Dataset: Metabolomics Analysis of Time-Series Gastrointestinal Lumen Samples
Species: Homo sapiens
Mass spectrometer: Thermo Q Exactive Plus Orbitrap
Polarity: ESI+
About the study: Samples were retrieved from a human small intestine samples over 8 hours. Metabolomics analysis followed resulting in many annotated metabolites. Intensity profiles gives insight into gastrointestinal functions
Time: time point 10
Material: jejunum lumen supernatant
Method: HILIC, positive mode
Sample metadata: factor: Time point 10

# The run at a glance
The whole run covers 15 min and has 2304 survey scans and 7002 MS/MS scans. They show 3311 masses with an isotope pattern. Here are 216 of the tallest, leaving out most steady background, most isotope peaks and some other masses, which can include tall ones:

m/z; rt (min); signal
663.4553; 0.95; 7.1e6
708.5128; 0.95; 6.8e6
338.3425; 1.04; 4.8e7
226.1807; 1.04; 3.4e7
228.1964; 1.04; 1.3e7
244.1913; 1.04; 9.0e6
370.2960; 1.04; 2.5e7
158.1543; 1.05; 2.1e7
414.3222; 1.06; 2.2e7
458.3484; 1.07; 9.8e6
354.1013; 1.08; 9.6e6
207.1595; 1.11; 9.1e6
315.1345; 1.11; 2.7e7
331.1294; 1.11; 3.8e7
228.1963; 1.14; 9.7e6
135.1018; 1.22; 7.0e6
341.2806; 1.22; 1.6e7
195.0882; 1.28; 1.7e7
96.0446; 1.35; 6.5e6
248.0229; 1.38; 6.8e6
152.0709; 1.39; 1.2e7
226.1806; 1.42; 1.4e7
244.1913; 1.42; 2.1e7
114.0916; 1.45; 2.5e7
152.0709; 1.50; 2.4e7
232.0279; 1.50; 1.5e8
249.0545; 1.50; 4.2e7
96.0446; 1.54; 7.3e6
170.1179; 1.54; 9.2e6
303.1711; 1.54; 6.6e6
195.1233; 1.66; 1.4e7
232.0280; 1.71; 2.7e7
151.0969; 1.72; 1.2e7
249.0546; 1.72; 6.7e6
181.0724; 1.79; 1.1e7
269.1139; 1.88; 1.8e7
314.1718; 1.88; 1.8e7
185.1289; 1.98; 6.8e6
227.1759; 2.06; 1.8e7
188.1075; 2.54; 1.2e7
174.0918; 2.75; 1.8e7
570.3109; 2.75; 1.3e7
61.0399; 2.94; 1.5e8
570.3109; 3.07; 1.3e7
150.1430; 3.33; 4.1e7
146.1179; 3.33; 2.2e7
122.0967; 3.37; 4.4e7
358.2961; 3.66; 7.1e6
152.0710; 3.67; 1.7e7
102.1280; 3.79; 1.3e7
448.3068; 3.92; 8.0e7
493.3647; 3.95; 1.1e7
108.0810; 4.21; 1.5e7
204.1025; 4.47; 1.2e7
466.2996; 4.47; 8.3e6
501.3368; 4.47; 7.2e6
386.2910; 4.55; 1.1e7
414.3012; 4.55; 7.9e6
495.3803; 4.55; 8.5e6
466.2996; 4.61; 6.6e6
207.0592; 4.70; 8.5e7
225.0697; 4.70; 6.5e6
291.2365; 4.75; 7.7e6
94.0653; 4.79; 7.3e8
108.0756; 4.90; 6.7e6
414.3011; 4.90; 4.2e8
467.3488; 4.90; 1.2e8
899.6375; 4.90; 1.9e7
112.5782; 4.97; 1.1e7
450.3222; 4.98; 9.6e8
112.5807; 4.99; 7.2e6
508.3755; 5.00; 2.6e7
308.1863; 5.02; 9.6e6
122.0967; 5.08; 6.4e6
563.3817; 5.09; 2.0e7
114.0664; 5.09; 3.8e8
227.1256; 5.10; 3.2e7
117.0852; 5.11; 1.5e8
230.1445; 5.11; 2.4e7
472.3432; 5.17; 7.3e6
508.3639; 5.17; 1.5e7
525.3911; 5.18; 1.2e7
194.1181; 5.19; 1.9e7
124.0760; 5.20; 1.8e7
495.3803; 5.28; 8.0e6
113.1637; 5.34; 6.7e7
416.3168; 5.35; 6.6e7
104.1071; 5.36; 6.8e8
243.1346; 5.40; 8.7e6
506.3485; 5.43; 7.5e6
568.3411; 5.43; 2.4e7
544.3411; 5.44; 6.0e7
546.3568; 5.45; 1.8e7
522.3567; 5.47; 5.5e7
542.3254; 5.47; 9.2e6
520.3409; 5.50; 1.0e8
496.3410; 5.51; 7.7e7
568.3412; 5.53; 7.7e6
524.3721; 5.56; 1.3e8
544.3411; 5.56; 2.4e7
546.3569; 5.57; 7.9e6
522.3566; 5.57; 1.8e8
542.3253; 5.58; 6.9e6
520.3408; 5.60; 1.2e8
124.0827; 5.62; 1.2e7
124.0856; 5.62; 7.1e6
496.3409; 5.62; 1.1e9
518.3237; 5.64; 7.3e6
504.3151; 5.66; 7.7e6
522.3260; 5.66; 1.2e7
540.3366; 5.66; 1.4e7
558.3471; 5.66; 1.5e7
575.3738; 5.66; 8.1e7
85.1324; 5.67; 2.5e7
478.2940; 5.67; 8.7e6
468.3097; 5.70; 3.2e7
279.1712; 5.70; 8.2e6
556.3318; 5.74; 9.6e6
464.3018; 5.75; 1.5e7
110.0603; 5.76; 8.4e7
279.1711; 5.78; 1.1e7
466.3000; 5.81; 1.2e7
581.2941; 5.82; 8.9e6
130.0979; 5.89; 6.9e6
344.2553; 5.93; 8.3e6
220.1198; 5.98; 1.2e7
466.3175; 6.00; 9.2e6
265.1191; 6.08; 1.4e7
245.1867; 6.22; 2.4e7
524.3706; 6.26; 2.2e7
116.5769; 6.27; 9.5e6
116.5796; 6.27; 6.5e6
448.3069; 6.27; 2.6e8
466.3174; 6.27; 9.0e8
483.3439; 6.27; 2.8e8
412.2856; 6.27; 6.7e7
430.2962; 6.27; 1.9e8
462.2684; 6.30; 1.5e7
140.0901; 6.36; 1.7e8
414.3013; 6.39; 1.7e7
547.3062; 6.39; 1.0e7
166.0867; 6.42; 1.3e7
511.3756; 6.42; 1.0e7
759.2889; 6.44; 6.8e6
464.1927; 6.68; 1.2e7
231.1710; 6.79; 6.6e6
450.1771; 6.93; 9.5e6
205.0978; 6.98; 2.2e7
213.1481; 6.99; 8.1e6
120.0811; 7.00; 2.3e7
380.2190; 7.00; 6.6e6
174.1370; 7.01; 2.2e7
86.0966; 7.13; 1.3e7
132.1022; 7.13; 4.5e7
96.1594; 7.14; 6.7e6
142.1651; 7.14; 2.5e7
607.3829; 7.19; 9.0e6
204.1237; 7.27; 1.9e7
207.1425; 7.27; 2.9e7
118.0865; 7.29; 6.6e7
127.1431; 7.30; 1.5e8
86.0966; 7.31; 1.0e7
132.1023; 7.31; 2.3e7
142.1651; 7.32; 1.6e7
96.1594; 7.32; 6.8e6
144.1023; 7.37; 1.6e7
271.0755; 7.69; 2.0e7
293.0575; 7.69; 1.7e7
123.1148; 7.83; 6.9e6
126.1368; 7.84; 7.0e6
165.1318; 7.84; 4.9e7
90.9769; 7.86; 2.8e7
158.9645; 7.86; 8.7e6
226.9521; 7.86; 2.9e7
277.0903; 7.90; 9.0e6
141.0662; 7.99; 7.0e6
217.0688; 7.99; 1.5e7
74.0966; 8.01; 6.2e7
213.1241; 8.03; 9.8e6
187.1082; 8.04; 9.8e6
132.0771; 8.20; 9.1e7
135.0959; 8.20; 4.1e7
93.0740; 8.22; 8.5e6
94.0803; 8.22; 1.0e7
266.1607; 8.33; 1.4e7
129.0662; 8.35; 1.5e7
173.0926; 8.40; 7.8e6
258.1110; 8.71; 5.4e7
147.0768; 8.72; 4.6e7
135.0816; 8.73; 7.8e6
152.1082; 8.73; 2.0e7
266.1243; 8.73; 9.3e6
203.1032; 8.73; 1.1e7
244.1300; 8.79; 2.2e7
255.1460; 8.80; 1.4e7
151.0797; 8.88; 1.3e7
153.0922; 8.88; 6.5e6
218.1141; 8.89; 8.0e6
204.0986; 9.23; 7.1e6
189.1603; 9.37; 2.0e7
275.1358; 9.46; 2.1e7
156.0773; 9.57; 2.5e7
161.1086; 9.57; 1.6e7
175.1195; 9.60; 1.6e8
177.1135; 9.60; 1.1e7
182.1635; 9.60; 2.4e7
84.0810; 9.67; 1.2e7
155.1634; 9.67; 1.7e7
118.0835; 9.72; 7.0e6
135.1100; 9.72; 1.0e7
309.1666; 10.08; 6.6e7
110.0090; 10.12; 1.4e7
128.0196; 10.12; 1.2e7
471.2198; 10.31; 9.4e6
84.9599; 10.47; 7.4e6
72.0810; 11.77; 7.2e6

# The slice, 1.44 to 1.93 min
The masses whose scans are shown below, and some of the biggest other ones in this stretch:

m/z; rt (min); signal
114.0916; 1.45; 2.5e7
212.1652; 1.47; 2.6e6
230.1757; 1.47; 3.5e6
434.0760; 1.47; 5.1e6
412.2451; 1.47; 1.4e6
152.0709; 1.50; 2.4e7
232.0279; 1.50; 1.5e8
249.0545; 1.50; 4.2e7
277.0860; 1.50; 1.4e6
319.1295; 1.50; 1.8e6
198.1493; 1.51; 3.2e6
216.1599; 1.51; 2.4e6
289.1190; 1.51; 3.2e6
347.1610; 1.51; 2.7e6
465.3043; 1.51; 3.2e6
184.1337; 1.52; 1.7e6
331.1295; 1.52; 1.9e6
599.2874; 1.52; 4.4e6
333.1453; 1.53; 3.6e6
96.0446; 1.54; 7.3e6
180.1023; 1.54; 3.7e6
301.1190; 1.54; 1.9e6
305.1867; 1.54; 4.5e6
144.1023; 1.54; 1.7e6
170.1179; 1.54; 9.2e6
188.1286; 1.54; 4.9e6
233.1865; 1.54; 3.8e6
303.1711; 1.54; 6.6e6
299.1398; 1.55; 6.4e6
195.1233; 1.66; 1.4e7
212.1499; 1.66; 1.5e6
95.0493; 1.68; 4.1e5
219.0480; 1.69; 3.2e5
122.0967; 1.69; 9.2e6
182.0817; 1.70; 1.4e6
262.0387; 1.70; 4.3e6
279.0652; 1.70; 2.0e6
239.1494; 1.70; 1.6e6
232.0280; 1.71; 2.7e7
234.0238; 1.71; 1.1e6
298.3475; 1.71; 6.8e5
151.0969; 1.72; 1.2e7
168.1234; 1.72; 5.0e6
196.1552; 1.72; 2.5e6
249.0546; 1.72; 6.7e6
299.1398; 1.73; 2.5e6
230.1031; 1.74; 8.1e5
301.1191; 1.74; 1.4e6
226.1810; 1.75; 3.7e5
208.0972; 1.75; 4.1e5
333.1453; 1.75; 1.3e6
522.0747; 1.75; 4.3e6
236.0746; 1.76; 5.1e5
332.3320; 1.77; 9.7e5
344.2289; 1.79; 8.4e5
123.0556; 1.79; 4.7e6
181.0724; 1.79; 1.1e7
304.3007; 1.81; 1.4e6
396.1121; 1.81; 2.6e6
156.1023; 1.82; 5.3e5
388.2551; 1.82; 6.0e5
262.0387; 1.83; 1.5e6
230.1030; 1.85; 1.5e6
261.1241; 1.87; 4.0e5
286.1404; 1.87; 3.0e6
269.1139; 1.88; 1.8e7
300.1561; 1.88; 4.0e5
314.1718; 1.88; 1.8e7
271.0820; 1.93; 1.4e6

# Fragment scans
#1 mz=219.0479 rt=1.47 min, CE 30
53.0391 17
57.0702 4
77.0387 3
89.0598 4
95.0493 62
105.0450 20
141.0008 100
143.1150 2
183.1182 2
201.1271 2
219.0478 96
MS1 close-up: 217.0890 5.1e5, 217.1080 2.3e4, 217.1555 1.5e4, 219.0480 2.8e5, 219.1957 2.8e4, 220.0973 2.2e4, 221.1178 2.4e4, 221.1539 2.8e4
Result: Ion C12H11O2S+, likely [M+H]+ of C12H10O2S; structure open. Confidence 1.00.
Possible structures for C12H10O2S [M+H]+ (probability): Diphenylsulfone, O=S(=O)(c1ccccc1)c1ccccc1, p=0.45; not listed, p=0.55
Annotated peaks: m/z 53.0391 C4H5+; m/z 95.0493 C6H7O+; m/z 141.0008 C6H5O2S+ (C6H6 lost); m/z 219.0478 C12H11O2S+ (precursor)

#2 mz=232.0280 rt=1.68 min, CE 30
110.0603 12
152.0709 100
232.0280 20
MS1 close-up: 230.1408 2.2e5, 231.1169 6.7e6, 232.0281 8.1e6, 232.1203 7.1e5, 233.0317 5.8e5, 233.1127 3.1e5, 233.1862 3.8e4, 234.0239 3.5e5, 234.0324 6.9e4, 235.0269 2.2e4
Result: [M+H]+ of C8H9NO5S: Paracetamol sulfate, CC(=O)Nc1ccc(OS(=O)(=O)O)cc1. Confidence 0.91.
Possible structures for C8H9NO5S [M+H]+ (probability): Paracetamol sulfate, CC(=O)Nc1ccc(OS(=O)(=O)O)cc1, p=0.91; not listed, p=0.09
Annotated peaks: m/z 110.0603 C6H8NO+; m/z 152.0709 C8H10NO2+ (SO3 lost); m/z 232.0280 C8H10NO5S+ (precursor)

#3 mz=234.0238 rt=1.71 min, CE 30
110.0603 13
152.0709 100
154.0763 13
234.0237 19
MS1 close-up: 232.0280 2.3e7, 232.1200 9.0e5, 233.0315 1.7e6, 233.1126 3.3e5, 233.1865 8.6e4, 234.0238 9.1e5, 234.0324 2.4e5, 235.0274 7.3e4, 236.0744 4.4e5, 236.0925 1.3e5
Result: No confident formula. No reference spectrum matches.

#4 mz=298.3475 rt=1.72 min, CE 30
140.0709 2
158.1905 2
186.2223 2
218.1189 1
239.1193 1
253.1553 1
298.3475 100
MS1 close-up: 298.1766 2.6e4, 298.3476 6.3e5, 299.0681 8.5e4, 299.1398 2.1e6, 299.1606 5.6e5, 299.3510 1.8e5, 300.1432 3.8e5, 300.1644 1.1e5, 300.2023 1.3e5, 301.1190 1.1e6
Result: Ion formula C20H44N+; adduct and structure open. Confidence 0.95.
Annotated peaks: m/z 158.1905 C10H24N+; m/z 186.2223 C12H28N+; m/z 298.3475 C20H44N+ (precursor)

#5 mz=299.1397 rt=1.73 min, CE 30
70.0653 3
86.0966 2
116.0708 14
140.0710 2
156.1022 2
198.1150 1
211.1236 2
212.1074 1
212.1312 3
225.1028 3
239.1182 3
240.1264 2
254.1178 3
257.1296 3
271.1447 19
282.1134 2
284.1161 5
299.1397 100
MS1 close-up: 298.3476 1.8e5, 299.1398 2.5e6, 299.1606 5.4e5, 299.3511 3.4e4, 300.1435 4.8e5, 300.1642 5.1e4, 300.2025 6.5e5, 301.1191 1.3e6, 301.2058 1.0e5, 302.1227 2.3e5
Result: Tentative composition C17H19N2O3+. Confidence 0.89.
Annotated peaks: m/z 70.0653 C4H8N+; m/z 86.0966 C5H12N+; m/z 116.0708 C5H10NO2+; m/z 140.0710 C7H10NO2+; m/z 156.1022 C8H14NO2+; m/z 211.1236 C14H15N2+ (C3H4O3 lost); m/z 212.1074 C14H14NO+ (C3H5NO2 lost); m/z 212.1312 C14H16N2+•; m/z 225.1028 C14H13N2O+ (C3H6O2 lost); m/z 239.1182 C15H15N2O+ (C2H4O2 lost); m/z 240.1264 C15H16N2O+•; m/z 254.1178 C16H16NO2+ (CH3NO lost); m/z 257.1296 C15H17N2O2+ (C2H2O lost); m/z 271.1447 C16H19N2O2+ (CO lost); m/z 282.1134 C17H16NO3+ (NH3 lost); m/z 284.1161 C16H16N2O3+•; m/z 299.1397 C17H19N2O3+ (precursor)

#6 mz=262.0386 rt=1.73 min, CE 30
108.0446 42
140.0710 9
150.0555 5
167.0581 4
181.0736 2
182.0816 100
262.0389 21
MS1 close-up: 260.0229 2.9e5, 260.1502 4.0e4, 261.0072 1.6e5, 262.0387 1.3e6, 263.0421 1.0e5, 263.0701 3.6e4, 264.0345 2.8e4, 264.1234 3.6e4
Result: Ion formula C9H12NO6S+; adduct and structure open. Confidence 1.00.
Annotated peaks: m/z 108.0446 C6H6NO+; m/z 140.0710 C7H10NO2+; m/z 150.0555 C8H8NO2+; m/z 182.0816 C9H12NO3+ (SO3 lost); m/z 262.0389 C9H12NO6S+ (precursor)

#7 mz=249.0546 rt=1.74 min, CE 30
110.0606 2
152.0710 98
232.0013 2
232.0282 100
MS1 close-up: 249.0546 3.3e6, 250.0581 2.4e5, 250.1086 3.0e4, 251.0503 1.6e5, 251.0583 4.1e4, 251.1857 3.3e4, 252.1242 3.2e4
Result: Elutes with scan 2, and together they fit one molecule, C8H9NO5S, as [M+H]+ there and [M+NH4]+ here. [M+NH4]+ of C8H9NO5S: Paracetamol sulfate, CC(=O)Nc1ccc(OS(=O)(=O)O)cc1. Confidence 0.96.
Possible structures for C8H9NO5S [M+NH4]+ (probability): Paracetamol sulfate, CC(=O)Nc1ccc(OS(=O)(=O)O)cc1, p=0.96; not listed, p=0.04
Annotated peaks: m/z 152.0710 C8H10NO2+ (H3NO3S lost); m/z 232.0282 C8H10NO5S+ (NH3 lost)

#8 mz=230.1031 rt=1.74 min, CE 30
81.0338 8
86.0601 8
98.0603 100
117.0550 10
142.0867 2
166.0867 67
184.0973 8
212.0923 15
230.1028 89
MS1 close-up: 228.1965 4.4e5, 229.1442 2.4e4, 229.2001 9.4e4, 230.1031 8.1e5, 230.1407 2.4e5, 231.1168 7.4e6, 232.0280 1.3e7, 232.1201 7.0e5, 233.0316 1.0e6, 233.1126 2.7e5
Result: Ion formula C10H16NO5+; adduct and structure open. Confidence 1.00.
Possible structures for C10H15NO5 [M+H]+ (probability): 2-(cyclopropanecarbonylamino)hexanedioic acid, O=C(O)CCCC(NC(=O)C1CC1)C(=O)O, p=0.16; not listed, p=0.84
Annotated peaks: m/z 81.0338 C5H5O+; m/z 86.0601 C4H8NO+; m/z 98.0603 C5H8NO+; m/z 117.0550 C5H9O3+; m/z 166.0867 C9H12NO2+ (CH2O2 + H2O lost); m/z 184.0973 C9H14NO3+ (CH2O2 lost); m/z 212.0923 C10H14NO4+ (H2O lost); m/z 230.1028 C10H16NO5+ (precursor)

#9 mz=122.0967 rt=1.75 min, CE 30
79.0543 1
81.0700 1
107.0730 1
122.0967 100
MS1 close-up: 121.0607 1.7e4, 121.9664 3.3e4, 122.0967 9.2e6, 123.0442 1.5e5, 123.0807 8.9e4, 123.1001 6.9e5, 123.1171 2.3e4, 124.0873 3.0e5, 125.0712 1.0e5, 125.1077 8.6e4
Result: Ion formula C8H12N+; adduct and structure open. Confidence 1.00.
Annotated peaks: m/z 79.0543 C6H7+ (C2H5N lost); m/z 81.0700 C6H9+ (C2H3N lost); m/z 107.0730 C7H9N+•; m/z 122.0967 C8H12N+ (precursor)

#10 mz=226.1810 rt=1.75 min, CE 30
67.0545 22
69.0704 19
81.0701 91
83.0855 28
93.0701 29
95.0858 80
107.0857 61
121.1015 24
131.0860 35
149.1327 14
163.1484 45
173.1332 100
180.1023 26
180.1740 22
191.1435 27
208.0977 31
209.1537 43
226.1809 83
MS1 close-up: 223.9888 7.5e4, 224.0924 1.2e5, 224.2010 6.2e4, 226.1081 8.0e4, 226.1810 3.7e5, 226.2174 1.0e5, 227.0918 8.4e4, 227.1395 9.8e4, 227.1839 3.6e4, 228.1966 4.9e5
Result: Ion formula C13H24NO2+; adduct and structure open. Confidence 0.99.
Annotated peaks: m/z 67.0545 C5H7+; m/z 69.0704 C5H9+; m/z 81.0701 C6H9+; m/z 83.0855 C6H11+; m/z 93.0701 C7H9+; m/z 95.0858 C7H11+; m/z 107.0857 C8H11+; m/z 121.1015 C9H13+; m/z 131.0860 C10H11+; m/z 149.1327 C11H17+ (C2H7NO2 lost); m/z 163.1484 C12H19+ (CH5NO2 lost); m/z 173.1332 C13H17+ (2 H2O + NH3 lost); m/z 191.1435 C13H19O+ (H2O + NH3 lost); m/z 209.1537 C13H21O2+ (NH3 lost); m/z 226.1809 C13H24NO2+ (precursor)

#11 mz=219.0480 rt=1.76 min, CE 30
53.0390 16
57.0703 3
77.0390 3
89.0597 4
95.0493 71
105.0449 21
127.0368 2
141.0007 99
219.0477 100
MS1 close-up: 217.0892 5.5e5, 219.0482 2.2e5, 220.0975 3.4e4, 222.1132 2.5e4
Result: Ion C12H11O2S+, likely [M+H]+ of C12H10O2S; structure open. Confidence 1.00. Class: Benzene and substituted derivatives.
Possible structures for C12H10O2S [M+H]+ (probability): Diphenylsulfone, O=S(=O)(c1ccccc1)c1ccccc1, p=0.45; not listed, p=0.55
Annotated peaks: m/z 53.0390 C4H5+; m/z 95.0493 C6H7O+; m/z 141.0007 C6H5O2S+ (C6H6 lost); m/z 219.0477 C12H11O2S+ (precursor)

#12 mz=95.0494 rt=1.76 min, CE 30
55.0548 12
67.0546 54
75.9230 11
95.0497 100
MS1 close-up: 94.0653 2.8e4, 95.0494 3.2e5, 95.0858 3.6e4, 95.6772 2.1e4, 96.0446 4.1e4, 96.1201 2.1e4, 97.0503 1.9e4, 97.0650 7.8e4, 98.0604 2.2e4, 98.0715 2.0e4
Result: Ion formula C6H7O+; adduct and structure open. Confidence 0.97.
Annotated peaks: m/z 67.0546 C5H7+ (CO lost); m/z 95.0497 C6H7O+ (precursor)

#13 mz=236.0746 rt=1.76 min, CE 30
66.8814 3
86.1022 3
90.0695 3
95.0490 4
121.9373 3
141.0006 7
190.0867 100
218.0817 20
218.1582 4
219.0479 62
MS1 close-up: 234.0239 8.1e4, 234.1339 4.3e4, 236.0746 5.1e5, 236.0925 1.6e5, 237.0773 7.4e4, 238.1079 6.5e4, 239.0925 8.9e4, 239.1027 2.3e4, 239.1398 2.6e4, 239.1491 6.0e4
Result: Ion formula C12H14NO2S+; adduct and structure open. Confidence 0.97.
Annotated peaks: m/z 95.0490 C6H7O+; m/z 141.0006 C6H5O2S+ (C6H9N lost); m/z 190.0867 C11H12NO2+ (CH2S lost); m/z 219.0479 C12H11O2S+ (NH3 lost)

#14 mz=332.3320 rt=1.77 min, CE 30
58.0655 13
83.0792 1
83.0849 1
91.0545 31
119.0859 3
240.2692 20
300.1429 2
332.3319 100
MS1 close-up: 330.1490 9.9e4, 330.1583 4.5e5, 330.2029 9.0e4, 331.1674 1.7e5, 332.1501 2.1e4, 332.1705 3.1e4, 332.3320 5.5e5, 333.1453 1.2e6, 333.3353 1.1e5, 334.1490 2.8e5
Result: Benzyl-dimethyl-tetradecylammonium, CCCCCCCCCCCCCC[N+](C)(C)Cc1ccccc1 or a close isomer (C23H42N, [M]+). Confidence 0.96.
Annotated peaks: m/z 58.0655 C3H8N+; m/z 91.0545 C7H7+; m/z 119.0859 C9H11+; m/z 240.2692 C16H34N+ (C7H8 lost); m/z 332.3319 C23H42N+ (precursor)

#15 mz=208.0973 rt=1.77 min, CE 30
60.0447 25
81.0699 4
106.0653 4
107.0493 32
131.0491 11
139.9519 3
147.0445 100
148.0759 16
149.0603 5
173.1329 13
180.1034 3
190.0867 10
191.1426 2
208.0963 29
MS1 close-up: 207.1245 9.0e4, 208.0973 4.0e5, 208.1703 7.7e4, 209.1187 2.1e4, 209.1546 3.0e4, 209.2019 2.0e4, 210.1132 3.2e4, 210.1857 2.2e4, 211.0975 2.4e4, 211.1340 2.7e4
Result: Ion formula C11H14NO3+; adduct and structure open. Confidence 0.99.
Annotated peaks: m/z 60.0447 C2H6NO+; m/z 106.0653 C7H8N+; m/z 107.0493 C7H7O+; m/z 131.0491 C9H7O+ (C2H7NO2 lost); m/z 147.0445 C9H7O2+ (C2H7NO lost); m/z 148.0759 C9H10NO+ (C2H4O2 lost); m/z 149.0603 C9H9O2+ (C2H5NO lost); m/z 190.0867 C11H12NO2+ (H2O lost); m/z 208.0963 C11H14NO3+ (precursor)

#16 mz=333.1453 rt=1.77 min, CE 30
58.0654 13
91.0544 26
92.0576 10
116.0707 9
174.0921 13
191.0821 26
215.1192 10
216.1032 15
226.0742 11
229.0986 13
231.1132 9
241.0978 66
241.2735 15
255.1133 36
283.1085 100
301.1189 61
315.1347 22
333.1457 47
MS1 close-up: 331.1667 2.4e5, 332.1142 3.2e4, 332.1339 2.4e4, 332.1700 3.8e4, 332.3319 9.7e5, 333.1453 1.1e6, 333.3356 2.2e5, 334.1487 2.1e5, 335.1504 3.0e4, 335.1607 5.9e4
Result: Ion formula C17H21N2O5+; adduct and structure open. Confidence 0.91.
Annotated peaks: m/z 58.0654 C3H8N+; m/z 91.0544 C7H7+; m/z 116.0707 C5H10NO2+; m/z 174.0921 C11H12NO+; m/z 191.0821 C10H11N2O2+; m/z 215.1192 C13H15N2O+; m/z 216.1032 C13H14NO2+; m/z 226.0742 C13H10N2O2+•; m/z 229.0986 C13H13N2O2+; m/z 231.1132 C13H15N2O2+; m/z 241.0978 C14H13N2O2+ (C3H8O3 lost); m/z 255.1133 C15H15N2O2+ (C2H6O3 lost); m/z 283.1085 C16H15N2O3+; m/z 301.1189 C16H17N2O4+ (CH4O lost); m/z 315.1347 C17H19N2O4+ (H2O lost); m/z 333.1457 C17H21N2O5+ (precursor)

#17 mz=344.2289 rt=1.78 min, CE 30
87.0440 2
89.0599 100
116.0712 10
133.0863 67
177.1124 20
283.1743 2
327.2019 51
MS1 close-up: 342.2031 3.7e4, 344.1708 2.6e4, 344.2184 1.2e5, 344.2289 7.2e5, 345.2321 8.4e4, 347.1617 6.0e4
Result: [M+NH4]+ of C14H30O8: heptaethylene glycol, OCCOCCOCCOCCOCCOCCOCCO. Confidence 0.96.
Possible structures for C14H30O8 [M+NH4]+ (probability): heptaethylene glycol, OCCOCCOCCOCCOCCOCCOCCO, p=0.96; not listed, p=0.04
Annotated peaks: m/z 89.0599 C4H9O2+; m/z 133.0863 C6H13O3+; m/z 177.1124 C8H17O4+; m/z 327.2019 C14H31O8+ (NH3 lost)

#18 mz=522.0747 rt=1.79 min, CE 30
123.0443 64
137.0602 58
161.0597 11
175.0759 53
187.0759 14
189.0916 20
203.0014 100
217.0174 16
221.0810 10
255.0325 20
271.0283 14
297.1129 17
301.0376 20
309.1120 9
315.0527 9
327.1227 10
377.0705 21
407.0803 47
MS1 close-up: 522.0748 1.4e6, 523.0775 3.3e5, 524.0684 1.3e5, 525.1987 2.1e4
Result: Ion C19H24NO12S2+, likely [M+NH4]+ of C19H20O12S2; structure open. Confidence 0.97.
Possible structures for C19H20O12S2 [M+NH4]+ (probability): COc1cc(C2OCC3C(c4ccc(OS(=O)(=O)O)c(O)c4)OCC23)ccc1OS(=O)(=O)O (in silico), p=0.09; COc1cc(C2OCC3C(c4ccc(O)c(OS(=O)(=O)O)c4)OCC23)ccc1OS(=O)(=O)O (in silico), p=0.06; not listed, p=0.85
Annotated peaks: m/z 123.0443 C7H7O2+; m/z 137.0602 C8H9O2+; m/z 161.0597 C10H9O2+; m/z 175.0759 C11H11O2+; m/z 187.0759 C12H11O2+; m/z 189.0916 C12H13O2+; m/z 203.0014 C7H7O5S+; m/z 217.0174 C8H9O5S+; m/z 221.0810 C12H13O4+; m/z 255.0325 C11H11O5S+; m/z 271.0283 C11H11O6S+; m/z 297.1129 C18H17O4+; m/z 301.0376 C12H13O7S+; m/z 377.0705 C18H17O7S+

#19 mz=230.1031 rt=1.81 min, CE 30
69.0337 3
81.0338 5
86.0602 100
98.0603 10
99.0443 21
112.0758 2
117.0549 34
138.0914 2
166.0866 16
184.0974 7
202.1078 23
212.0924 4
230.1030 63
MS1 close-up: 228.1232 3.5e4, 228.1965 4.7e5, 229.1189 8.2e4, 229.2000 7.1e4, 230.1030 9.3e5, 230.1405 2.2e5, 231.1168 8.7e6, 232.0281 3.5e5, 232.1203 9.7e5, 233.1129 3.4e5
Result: Ion formula C10H16NO5+; adduct and structure open. Confidence 0.98.
Annotated peaks: m/z 81.0338 C5H5O+; m/z 86.0602 C4H8NO+; m/z 98.0603 C5H8NO+; m/z 99.0443 C5H7O2+; m/z 117.0549 C5H9O3+; m/z 166.0866 C9H12NO2+ (CH2O2 + H2O lost); m/z 184.0974 C9H14NO3+ (CH2O2 lost); m/z 202.1078 C9H16NO4+ (CO lost); m/z 212.0924 C10H14NO4+ (H2O lost); m/z 230.1030 C10H16NO5+ (precursor)

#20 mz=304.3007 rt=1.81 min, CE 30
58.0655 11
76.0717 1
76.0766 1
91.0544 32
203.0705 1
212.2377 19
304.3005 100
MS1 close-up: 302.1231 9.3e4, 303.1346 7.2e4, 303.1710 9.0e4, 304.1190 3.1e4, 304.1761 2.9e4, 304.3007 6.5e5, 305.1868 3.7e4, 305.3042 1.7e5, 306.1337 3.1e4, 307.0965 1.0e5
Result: Ion formula C21H38N+; adduct and structure open. Confidence 1.00. Class: Benzene and substituted derivatives.
Annotated peaks: m/z 58.0655 C3H8N+; m/z 91.0544 C7H7+; m/z 212.2377 C14H30N+ (C7H8 lost); m/z 304.3005 C21H38N+ (precursor)

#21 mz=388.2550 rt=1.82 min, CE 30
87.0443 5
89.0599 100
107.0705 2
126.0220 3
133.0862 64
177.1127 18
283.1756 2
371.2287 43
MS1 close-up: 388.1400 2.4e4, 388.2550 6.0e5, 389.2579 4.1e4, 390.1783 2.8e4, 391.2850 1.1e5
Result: [M+NH4]+ of C16H34O9: Octaethylene glycol, OCCOCCOCCOCCOCCOCCOCCOCCO. Confidence 0.92. Class: Organooxygen compounds.
Possible structures for C16H34O9 [M+NH4]+ (probability): Octaethylene glycol, OCCOCCOCCOCCOCCOCCOCCOCCO, p=0.92; not listed, p=0.08
Annotated peaks: m/z 87.0443 C4H7O2+; m/z 89.0599 C4H9O2+; m/z 133.0862 C6H13O3+; m/z 177.1127 C8H17O4+; m/z 371.2287 C16H35O9+ (NH3 lost)

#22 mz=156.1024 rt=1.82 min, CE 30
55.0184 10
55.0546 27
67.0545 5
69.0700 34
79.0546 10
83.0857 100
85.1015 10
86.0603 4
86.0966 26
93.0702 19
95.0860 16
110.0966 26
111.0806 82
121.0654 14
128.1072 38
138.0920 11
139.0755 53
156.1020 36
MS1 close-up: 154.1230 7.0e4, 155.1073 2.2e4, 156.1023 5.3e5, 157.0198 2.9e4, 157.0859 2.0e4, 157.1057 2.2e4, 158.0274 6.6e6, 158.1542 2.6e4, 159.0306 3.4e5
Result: Ion formula C8H14NO2+; adduct and structure open. Confidence 1.00.
Annotated peaks: m/z 55.0184 C3H3O+; m/z 55.0546 C4H7+; m/z 67.0545 C5H7+ (C3H7NO2 lost); m/z 69.0700 C5H9+ (C3H5NO2 lost); m/z 79.0546 C6H7+ (C2H7NO2 lost); m/z 83.0857 C6H11+ (C2H3NO2 lost); m/z 85.1015 C6H13+ (C2HNO2 lost); m/z 86.0603 C4H8NO+ (C4H6O lost); m/z 86.0966 C5H12N+ (C3H2O2 lost); m/z 93.0702 C7H9+ (CH5NO2 lost); m/z 95.0860 C7H11+ (CH3NO2 lost); m/z 110.0966 C7H12N+ (CH2O2 lost); m/z 111.0806 C7H11O+ (CH3NO lost); m/z 121.0654 C8H9O+ (H2O + NH3 lost); m/z 128.1072 C7H14NO+ (CO lost); m/z 138.0920 C8H12NO+ (H2O lost); m/z 139.0755 C8H11O2+ (NH3 lost); m/z 156.1020 C8H14NO2+ (precursor)

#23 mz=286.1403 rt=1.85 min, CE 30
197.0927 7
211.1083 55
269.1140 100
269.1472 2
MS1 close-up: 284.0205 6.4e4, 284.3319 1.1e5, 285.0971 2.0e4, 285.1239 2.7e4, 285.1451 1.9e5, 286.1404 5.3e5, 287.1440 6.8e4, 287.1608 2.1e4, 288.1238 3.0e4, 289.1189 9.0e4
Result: Ion formula C12H20N3O5+; adduct and structure open. Confidence 0.97.
Annotated peaks: m/z 197.0927 C9H13N2O3+ (C3H7NO2 lost); m/z 211.1083 C10H15N2O3+ (C2H5NO2 lost); m/z 269.1140 C12H17N2O5+ (NH3 lost)

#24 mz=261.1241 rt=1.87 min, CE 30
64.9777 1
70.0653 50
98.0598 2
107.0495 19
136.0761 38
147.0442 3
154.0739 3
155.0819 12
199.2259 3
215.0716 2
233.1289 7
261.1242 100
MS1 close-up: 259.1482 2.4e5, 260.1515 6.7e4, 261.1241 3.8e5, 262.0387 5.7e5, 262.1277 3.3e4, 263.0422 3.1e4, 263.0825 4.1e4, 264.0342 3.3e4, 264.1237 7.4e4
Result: Neutral formula C14H16N2O3 ([M+H]+); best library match cyclo(tyrosyl-prolyl), SMILES O=C1C(Cc2ccc(O)cc2)N=C(O)C2CCCN12. A positional isomer or stereoisomer could give the same spectrum.
Annotated peaks: m/z 70.0653 C4H8N+ pyrrolinium (proline/pyrrolidine immonium); m/z 98.0598 C5H8NO+; m/z 107.0495 C7H7O+ hydroxybenzyl; m/z 136.0761 C8H10NO+ tyrosine immonium; m/z 147.0442 C9H7O2+; m/z 155.0819 C7H11N2O2+; m/z 233.1289 C13H17N2O2+ (CO lost); m/z 261.1242 C14H17N2O3+ (precursor)

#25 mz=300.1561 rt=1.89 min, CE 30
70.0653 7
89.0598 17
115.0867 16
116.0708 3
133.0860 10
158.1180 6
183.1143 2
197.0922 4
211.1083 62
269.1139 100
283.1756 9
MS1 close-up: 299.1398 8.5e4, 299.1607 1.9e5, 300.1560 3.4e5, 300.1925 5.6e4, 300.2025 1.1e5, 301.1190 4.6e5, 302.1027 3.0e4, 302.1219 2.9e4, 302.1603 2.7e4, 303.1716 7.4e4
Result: Tentative composition C13H22N3O5+. Confidence 0.62.
Annotated peaks: m/z 70.0653 C4H8N+; m/z 89.0598 C4H9O2+; m/z 115.0867 C5H11N2O+; m/z 133.0860 C6H13O3+; m/z 158.1180 C8H16NO2+; m/z 211.1083 C10H15N2O3+ (C3H7NO2 lost); m/z 269.1139 C12H17N2O5+ (CH5N lost)

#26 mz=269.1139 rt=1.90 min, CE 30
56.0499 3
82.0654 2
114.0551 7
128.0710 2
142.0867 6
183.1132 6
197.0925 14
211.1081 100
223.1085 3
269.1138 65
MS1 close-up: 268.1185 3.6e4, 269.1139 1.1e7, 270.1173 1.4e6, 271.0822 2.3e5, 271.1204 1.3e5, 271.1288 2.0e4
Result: Ion formula C12H17N2O5+; adduct and structure open. Confidence 0.98.
Annotated peaks: m/z 114.0551 C5H8NO2+; m/z 142.0867 C7H12NO2+; m/z 183.1132 C9H15N2O2+ (C3H2O3 lost); m/z 197.0925 C9H13N2O3+ (C3H4O2 lost); m/z 211.1081 C10H15N2O3+ (C2H2O2 lost); m/z 269.1138 C12H17N2O5+ (precursor)

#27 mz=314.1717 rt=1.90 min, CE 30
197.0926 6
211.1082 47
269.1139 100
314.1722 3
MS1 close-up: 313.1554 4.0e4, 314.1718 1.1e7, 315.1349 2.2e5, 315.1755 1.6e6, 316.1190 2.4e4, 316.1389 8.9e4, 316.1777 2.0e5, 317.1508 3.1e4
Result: Ion formula C14H24N3O5+; adduct and structure open. Confidence 0.95.
Annotated peaks: m/z 197.0926 C9H13N2O3+; m/z 211.1082 C10H15N2O3+; m/z 269.1139 C12H17N2O5+ (C2H7N lost); m/z 314.1722 C14H24N3O5+ (precursor)

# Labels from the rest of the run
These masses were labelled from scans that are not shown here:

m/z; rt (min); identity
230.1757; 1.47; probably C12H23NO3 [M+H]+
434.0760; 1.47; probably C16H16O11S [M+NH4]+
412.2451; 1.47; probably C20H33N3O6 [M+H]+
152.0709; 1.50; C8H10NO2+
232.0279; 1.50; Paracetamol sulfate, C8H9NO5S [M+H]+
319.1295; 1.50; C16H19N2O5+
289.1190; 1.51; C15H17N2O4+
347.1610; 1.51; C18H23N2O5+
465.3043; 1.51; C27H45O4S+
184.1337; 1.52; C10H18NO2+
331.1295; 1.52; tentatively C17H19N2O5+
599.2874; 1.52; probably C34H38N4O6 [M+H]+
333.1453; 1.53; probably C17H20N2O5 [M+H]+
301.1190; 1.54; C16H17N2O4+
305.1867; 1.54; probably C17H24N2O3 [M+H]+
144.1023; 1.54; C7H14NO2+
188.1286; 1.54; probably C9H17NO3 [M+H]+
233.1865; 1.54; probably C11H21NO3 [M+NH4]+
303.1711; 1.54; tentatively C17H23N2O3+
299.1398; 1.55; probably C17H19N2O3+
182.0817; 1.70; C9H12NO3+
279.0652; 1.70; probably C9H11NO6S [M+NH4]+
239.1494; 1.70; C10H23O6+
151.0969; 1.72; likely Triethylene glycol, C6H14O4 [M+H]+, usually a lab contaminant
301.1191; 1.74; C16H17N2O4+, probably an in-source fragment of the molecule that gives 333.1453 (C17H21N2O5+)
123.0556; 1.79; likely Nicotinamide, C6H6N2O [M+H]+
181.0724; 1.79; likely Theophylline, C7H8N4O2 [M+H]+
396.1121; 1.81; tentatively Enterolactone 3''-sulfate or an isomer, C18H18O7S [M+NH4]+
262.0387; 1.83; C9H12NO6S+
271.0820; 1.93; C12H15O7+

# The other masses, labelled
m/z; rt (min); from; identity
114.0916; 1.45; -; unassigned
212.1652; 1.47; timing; probably [M+H-H2O]+ of the molecule that gives 230.1757 (C12H23NO3)
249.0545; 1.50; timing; probably [M+NH4]+ of the molecule that gives 232.0279 (Paracetamol sulfate)
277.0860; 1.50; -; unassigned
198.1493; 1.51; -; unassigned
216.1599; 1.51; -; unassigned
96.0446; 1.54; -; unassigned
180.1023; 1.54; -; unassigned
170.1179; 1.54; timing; probably [M+H-H2O]+ of the molecule that gives 188.1286 (C9H17NO3)
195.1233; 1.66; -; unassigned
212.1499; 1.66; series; probably a PEG-type polymer or detergent, one of a series with steps of C2H4O
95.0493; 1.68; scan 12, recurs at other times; C6H7O+ (perhaps background, or a peak's tail)
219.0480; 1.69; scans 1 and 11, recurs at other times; probably C12H10O2S [M+H]+ (perhaps background, or a peak's tail)
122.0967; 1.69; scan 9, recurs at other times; C8H12N+ (perhaps background, or a peak's tail)
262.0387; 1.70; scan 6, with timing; probably [M+H]+ of the molecule that gives 279.0652 (C9H11NO6S)
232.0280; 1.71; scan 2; Paracetamol sulfate, C8H9NO5S [M+H]+
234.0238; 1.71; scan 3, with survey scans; probably an isotope peak of 232.0280
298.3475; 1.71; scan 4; C20H44N+
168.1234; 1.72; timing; probably [M+NH4]+ of the molecule that gives 151.0969 (likely Triethylene glycol), usually a lab contaminant
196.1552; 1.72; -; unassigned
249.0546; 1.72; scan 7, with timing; probably [M+NH4]+ of the molecule that gives 232.0280 (Paracetamol sulfate)
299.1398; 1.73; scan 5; tentatively C17H19N2O3+
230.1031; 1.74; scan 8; C10H16NO5+
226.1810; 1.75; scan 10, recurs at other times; C13H24NO2+ (perhaps background, or a peak's tail)
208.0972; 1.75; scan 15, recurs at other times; C11H14NO3+ (perhaps background, or a peak's tail)
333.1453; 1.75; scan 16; C17H21N2O5+
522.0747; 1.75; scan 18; probably C19H20O12S2 [M+NH4]+
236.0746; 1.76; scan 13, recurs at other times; C12H14NO2S+ (perhaps background, or a peak's tail)
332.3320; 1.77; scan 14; Benzyl-dimethyl-tetradecylammonium or an isomer, C23H42N [M]+, usually a lab contaminant
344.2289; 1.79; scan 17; heptaethylene glycol, C14H30O8 [M+NH4]+, usually a lab contaminant
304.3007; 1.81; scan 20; C21H38N+
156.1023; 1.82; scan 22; C8H14NO2+
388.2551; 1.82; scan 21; Octaethylene glycol, C16H34O9 [M+NH4]+, usually a lab contaminant
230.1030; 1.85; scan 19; C10H16NO5+
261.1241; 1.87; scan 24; putatively cyclo(tyrosyl-prolyl), C14H16N2O3 [M+H]+
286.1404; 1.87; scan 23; C12H20N3O5+
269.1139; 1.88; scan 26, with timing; C12H17N2O5+, probably an in-source fragment of the molecule that gives 314.1718 (C14H24N3O5+)
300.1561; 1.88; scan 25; tentatively C13H22N3O5+
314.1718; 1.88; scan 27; C14H24N3O5+

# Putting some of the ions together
- At 1.47 min, 2 masses probably come from one molecule, C12H23NO3: 230.1757 [M+H]+ and 212.1652 [M+H-H2O]+.
- At 1.50 min, 2 masses probably come from one molecule, Paracetamol sulfate (C8H9NO5S): 232.0279 [M+H]+ and 249.0545 [M+NH4]+.
- At 1.54 min, 2 masses probably come from one molecule, C9H17NO3: 188.1286 [M+H]+ and 170.1179 [M+H-H2O]+.
- At 1.70 min, 2 masses probably come from one molecule, C9H11NO6S: 279.0652 [M+NH4]+ and 262.0387 [M+H]+.
- At 1.71 min, 2 masses probably come from one molecule, Paracetamol sulfate (C8H9NO5S): 232.0280 [M+H]+ and 249.0546 [M+NH4]+.
- At 1.72 min, 2 masses probably come from one molecule, likely Triethylene glycol (C6H14O4), usually a lab contaminant: 151.0969 [M+H]+ and 168.1234 [M+NH4]+.